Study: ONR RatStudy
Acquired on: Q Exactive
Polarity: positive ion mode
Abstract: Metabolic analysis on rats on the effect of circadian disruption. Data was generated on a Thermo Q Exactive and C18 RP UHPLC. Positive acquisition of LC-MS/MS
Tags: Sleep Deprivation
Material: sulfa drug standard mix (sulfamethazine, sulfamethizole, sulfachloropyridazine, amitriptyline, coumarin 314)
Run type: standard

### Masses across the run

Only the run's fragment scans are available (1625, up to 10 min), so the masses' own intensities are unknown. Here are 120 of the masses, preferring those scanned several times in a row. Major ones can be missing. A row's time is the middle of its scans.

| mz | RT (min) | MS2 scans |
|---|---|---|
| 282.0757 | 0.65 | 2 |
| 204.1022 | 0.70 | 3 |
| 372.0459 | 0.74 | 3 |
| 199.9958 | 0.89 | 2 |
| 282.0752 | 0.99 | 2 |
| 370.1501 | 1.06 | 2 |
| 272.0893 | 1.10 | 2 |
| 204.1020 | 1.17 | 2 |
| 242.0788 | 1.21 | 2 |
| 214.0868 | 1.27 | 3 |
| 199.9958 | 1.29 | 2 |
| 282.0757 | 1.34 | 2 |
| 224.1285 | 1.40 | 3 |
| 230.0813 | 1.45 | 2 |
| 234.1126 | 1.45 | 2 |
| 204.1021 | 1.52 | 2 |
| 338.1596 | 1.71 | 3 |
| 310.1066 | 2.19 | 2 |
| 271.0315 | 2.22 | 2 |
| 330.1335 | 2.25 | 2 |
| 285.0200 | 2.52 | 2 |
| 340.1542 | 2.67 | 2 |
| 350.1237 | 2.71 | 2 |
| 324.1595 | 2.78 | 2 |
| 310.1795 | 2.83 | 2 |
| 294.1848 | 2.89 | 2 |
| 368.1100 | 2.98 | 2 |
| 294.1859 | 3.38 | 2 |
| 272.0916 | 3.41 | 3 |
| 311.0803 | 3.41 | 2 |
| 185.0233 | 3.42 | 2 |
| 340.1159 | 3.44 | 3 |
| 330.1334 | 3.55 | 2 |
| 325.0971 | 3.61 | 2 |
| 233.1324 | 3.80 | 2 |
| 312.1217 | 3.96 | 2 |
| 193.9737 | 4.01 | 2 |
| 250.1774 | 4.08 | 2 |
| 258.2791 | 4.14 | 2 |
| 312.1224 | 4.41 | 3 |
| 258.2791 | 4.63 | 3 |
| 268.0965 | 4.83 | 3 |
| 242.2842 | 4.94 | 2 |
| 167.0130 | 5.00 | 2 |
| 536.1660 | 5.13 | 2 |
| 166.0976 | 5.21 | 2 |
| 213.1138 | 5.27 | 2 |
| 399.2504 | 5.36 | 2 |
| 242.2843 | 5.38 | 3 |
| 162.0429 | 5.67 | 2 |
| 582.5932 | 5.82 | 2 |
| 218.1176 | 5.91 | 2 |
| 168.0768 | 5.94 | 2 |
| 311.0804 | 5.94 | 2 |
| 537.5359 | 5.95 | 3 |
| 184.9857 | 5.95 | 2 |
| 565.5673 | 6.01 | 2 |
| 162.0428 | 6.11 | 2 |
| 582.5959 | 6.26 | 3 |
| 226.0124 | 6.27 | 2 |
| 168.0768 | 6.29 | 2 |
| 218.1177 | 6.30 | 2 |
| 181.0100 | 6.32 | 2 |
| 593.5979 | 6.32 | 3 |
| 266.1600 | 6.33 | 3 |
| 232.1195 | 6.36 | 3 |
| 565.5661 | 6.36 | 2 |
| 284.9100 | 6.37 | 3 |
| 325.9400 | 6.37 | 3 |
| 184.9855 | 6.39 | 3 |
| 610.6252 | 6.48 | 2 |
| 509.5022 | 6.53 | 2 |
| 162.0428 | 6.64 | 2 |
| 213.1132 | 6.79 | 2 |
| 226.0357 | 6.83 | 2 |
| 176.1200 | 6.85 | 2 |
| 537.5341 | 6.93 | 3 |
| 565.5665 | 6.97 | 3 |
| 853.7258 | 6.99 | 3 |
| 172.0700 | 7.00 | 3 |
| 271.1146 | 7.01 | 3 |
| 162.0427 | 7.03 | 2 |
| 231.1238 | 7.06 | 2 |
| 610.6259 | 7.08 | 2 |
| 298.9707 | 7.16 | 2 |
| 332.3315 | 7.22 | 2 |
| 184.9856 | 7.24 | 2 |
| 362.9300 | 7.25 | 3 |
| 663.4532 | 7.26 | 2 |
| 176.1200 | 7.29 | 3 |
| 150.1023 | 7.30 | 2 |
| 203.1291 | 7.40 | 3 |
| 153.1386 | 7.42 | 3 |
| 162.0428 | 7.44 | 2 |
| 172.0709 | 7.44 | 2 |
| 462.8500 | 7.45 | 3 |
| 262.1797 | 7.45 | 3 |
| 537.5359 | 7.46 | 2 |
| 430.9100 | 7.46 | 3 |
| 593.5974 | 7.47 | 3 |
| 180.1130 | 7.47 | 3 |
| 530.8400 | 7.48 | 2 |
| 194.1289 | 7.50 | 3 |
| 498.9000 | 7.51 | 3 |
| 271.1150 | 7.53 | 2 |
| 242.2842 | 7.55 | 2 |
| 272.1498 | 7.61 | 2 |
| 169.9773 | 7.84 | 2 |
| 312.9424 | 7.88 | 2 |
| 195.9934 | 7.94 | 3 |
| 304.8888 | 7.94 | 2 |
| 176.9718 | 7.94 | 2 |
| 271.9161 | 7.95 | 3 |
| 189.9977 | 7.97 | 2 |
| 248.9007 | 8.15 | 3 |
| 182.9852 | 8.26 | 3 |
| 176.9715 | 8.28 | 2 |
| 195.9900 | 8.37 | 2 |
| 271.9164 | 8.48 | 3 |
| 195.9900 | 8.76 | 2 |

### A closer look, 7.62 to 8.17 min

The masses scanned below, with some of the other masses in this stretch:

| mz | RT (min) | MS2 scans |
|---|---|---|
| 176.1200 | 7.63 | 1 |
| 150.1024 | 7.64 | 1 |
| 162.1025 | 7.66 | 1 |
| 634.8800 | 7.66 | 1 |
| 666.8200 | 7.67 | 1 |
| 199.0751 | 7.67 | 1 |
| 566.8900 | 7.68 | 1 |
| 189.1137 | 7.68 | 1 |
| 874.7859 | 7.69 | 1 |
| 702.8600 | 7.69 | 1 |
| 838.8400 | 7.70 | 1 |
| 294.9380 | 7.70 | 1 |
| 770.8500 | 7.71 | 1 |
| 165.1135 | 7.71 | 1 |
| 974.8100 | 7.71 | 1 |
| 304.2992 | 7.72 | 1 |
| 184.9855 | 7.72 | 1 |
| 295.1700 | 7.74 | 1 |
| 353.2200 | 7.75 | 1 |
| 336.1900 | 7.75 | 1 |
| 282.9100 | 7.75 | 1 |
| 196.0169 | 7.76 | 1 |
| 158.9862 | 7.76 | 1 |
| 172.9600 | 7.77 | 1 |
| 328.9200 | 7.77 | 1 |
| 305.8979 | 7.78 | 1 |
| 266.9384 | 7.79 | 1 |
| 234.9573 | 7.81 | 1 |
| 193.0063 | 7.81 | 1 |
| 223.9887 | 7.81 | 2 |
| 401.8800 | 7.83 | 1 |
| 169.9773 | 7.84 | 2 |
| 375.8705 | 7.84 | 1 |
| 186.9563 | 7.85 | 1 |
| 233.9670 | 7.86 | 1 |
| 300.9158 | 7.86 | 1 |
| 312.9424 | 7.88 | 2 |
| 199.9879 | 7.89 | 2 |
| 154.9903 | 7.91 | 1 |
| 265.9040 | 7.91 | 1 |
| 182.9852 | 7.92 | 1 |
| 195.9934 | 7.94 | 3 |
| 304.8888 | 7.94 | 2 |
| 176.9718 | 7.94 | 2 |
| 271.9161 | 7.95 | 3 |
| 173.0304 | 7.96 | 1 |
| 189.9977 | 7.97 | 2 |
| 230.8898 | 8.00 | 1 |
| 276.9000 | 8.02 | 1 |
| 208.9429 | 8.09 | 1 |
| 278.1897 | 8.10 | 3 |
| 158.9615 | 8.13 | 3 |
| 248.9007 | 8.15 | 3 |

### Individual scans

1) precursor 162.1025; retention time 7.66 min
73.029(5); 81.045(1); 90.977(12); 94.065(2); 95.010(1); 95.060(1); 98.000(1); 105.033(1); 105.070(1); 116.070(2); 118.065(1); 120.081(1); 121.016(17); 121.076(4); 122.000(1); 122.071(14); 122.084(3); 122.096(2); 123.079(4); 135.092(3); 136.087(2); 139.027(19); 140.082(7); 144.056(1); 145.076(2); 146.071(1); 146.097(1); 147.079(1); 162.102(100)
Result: The ion is C9H12N3+. This scan alone may not settle the call.

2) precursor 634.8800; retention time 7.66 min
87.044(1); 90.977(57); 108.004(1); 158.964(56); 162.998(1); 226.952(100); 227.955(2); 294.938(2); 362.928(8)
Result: Reads as salt cluster ion. Confidence 0.80.

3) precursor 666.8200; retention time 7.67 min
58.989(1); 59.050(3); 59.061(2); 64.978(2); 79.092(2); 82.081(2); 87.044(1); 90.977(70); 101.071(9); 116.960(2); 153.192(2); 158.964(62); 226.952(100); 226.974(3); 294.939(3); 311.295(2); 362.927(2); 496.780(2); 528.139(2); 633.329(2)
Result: Reads as inorganic or metal-containing ion. Confidence 0.80.

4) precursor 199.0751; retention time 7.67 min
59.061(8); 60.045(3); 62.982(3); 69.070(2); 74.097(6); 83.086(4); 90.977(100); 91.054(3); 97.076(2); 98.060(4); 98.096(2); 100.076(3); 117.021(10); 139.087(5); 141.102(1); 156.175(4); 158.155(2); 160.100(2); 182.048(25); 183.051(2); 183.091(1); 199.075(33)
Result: Best ion formula, uncertain: C11H12NaO2+. Another ion of the same compound would help confirm this. Much of the strong signal is not assigned to this ion.

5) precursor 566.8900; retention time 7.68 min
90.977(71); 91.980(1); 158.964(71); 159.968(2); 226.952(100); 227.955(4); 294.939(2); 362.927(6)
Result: Reads as salt cluster ion. Confidence 0.80.

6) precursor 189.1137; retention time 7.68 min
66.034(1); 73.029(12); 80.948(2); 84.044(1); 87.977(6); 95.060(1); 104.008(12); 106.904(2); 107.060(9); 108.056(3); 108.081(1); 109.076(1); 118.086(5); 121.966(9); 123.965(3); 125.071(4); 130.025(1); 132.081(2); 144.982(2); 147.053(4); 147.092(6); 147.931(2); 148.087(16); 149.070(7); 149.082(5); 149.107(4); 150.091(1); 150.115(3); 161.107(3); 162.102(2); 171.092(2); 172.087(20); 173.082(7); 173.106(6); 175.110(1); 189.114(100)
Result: The ion is C10H13N4+. This scan alone may not settle the call.

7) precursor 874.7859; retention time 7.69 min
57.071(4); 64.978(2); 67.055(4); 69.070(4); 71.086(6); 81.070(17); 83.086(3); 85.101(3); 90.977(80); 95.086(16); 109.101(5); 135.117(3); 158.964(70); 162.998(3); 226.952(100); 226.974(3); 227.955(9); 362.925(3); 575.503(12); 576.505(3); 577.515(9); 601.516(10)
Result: The ion is C55H104NO6+. Much of the strong signal is not assigned to this ion.

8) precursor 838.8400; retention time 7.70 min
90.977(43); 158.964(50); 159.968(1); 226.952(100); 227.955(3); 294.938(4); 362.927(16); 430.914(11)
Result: Reads as salt cluster ion. This scan alone may not settle the call. Confidence 0.88.

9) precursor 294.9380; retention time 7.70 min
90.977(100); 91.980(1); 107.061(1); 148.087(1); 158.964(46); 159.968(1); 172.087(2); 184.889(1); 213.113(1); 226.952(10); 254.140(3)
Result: Reads as salt cluster ion. Confidence 0.80.

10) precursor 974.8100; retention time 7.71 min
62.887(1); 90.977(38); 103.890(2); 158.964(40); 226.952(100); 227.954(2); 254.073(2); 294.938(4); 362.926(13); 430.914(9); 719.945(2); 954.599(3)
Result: Reads as salt cluster ion. Confidence 0.88.

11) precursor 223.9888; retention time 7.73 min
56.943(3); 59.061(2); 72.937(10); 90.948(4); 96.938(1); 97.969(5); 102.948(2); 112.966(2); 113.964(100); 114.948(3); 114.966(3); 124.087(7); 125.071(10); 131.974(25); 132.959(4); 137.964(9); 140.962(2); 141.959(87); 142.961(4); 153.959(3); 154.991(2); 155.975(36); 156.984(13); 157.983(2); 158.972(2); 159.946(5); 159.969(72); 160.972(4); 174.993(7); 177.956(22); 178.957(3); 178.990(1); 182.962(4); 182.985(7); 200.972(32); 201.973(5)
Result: Reads as inorganic or metal-containing ion. Confidence 0.80.

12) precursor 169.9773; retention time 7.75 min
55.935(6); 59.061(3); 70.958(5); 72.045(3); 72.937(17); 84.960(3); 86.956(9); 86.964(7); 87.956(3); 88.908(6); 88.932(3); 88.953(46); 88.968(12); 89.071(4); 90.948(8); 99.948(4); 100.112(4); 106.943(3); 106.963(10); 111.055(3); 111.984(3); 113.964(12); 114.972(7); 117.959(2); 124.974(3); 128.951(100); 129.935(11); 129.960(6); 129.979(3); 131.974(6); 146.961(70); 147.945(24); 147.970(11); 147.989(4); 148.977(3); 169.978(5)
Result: Reads as inorganic or metal-containing ion. Confidence 0.80.

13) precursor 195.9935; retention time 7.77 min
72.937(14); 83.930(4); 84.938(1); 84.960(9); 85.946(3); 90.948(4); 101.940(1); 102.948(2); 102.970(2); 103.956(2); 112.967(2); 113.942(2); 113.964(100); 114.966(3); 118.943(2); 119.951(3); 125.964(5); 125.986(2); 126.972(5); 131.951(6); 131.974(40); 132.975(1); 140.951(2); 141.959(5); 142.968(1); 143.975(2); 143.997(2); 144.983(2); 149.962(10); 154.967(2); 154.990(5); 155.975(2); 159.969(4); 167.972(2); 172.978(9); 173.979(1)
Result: Reads as inorganic or metal-containing ion. Confidence 0.80.

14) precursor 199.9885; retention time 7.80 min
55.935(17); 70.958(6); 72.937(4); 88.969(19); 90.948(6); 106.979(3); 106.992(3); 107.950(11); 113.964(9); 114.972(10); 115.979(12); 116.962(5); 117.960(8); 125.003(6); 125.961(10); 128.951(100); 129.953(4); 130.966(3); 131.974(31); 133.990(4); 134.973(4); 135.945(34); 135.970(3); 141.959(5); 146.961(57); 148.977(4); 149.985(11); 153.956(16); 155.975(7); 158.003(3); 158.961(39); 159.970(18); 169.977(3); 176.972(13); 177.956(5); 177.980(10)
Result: Reads as inorganic or metal-containing ion. Confidence 0.80.

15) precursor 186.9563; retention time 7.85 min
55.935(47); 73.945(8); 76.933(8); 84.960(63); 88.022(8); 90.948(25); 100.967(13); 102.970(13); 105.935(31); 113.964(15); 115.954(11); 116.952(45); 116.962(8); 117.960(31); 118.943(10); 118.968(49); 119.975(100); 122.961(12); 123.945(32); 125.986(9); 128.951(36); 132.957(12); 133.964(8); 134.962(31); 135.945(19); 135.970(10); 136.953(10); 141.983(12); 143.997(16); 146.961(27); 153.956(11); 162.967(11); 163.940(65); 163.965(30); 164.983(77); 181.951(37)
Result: Reads as inorganic or metal-containing ion. Confidence 0.80.

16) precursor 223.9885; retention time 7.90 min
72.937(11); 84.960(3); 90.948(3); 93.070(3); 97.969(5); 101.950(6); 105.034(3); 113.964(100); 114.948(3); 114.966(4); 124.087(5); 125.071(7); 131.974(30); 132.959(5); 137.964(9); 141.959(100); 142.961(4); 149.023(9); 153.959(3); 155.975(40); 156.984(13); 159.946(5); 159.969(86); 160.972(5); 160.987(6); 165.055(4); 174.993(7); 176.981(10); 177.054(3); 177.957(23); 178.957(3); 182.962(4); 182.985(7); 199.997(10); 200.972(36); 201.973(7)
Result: Reads as inorganic or metal-containing ion. Confidence 0.80.

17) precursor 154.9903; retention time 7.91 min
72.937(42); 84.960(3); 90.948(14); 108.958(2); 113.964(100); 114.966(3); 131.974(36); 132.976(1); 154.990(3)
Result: Reads as inorganic or metal-containing ion. Confidence 0.80.

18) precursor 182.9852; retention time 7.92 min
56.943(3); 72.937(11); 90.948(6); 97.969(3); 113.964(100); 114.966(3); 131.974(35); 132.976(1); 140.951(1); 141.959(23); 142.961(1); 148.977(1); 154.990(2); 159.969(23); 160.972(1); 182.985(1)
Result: Reads as inorganic or metal-containing ion. Confidence 0.80.

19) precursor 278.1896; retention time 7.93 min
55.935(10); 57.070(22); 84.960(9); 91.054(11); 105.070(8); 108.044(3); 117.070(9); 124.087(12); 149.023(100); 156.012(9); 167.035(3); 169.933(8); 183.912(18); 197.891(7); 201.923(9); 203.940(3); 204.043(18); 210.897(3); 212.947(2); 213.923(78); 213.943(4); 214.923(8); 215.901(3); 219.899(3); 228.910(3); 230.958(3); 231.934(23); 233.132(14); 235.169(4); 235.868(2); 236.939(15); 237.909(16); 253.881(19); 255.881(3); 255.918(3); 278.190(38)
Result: The ion is C20H24N+. Much of the strong signal is not assigned to this ion.

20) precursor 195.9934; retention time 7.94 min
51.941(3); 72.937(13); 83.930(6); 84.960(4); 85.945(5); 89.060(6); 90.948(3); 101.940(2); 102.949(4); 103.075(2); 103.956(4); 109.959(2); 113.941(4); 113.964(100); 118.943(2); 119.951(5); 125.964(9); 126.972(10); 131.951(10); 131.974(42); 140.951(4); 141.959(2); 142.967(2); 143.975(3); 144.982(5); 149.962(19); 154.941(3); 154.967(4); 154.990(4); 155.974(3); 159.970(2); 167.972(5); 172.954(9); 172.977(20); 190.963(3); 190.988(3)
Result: Reads as inorganic or metal-containing ion. Confidence 0.80.

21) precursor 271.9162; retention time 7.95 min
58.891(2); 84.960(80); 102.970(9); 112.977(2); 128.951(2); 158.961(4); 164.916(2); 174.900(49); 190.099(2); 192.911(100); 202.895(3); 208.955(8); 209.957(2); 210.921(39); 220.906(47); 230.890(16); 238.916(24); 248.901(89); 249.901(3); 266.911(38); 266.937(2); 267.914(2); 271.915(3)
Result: Reads as inorganic or metal-containing ion. Confidence 0.80.

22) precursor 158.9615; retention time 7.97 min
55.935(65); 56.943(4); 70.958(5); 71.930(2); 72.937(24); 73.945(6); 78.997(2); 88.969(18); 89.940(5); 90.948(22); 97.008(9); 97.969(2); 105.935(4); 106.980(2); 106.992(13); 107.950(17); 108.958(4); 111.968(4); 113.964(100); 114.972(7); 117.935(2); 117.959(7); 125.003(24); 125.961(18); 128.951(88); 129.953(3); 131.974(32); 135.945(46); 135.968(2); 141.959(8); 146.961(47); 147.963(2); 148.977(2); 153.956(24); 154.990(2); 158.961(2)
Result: Reads as salt cluster ion. Confidence 0.80.

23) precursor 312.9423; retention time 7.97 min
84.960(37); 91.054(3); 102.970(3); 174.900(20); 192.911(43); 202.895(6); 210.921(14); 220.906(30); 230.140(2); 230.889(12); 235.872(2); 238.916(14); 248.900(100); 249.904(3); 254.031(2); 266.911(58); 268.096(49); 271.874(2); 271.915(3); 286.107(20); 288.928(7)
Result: Reads as inorganic or metal-containing ion. Confidence 0.80.

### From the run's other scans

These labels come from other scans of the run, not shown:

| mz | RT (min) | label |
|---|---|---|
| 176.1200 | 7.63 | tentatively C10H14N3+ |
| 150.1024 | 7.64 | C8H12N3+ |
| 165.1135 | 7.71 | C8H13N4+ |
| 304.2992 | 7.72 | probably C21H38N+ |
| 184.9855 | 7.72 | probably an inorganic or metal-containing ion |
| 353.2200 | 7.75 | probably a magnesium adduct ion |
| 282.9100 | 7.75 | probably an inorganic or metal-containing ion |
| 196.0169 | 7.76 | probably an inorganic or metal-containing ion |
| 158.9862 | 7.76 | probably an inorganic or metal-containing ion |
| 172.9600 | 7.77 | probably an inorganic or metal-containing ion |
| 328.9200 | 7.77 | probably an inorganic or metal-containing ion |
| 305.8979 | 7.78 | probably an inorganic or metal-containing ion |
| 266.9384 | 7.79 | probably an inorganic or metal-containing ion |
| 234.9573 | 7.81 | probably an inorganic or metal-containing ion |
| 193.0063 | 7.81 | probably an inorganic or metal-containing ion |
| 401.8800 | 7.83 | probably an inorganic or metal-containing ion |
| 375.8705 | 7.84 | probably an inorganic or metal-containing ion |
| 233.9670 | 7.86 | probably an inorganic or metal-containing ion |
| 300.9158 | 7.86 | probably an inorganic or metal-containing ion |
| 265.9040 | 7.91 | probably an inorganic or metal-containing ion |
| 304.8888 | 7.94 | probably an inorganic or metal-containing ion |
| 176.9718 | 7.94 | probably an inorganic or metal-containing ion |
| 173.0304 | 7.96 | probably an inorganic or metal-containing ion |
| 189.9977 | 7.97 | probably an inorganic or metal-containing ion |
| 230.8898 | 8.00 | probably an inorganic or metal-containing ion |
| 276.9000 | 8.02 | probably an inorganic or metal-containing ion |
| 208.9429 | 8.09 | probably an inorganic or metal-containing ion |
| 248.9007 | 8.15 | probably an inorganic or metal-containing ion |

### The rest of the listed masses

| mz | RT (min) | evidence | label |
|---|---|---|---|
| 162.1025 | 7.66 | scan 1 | probably C9H12N3+ |
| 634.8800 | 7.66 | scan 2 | probably a salt cluster ion |
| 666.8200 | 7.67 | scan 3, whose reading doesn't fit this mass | unknown |
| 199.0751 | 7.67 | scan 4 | tentatively C11H12NaO2+ (the spectrum may be mixed) |
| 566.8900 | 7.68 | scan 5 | probably a salt cluster ion |
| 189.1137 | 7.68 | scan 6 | probably C10H13N4+ |
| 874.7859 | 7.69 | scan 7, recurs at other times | probably C55H104NO6+ (the spectrum may be mixed) (perhaps background, or a peak's tail) |
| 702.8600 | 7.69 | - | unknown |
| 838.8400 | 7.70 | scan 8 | probably a salt cluster ion |
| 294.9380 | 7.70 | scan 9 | probably a salt cluster ion |
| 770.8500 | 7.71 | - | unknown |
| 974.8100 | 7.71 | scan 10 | probably a salt cluster ion |
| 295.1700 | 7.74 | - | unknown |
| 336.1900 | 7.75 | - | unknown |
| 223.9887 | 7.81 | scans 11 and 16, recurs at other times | probably an inorganic or metal-containing ion (perhaps background, or a peak's tail) |
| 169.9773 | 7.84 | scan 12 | probably an inorganic or metal-containing ion |
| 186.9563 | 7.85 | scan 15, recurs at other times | probably an inorganic or metal-containing ion (perhaps background, or a peak's tail) |
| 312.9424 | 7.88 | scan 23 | probably an inorganic or metal-containing ion |
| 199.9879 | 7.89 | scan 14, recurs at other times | probably an inorganic or metal-containing ion (perhaps background, or a peak's tail) |
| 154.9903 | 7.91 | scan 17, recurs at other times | probably an inorganic or metal-containing ion (perhaps background, or a peak's tail) |
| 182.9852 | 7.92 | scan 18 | probably an inorganic or metal-containing ion |
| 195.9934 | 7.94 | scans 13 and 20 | probably an inorganic or metal-containing ion |
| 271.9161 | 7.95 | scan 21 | probably an inorganic or metal-containing ion |
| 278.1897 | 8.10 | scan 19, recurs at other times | probably C20H24N+ (the spectrum may be mixed) (perhaps background, or a peak's tail) |
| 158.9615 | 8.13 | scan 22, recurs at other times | probably a salt cluster ion (perhaps background, or a peak's tail) |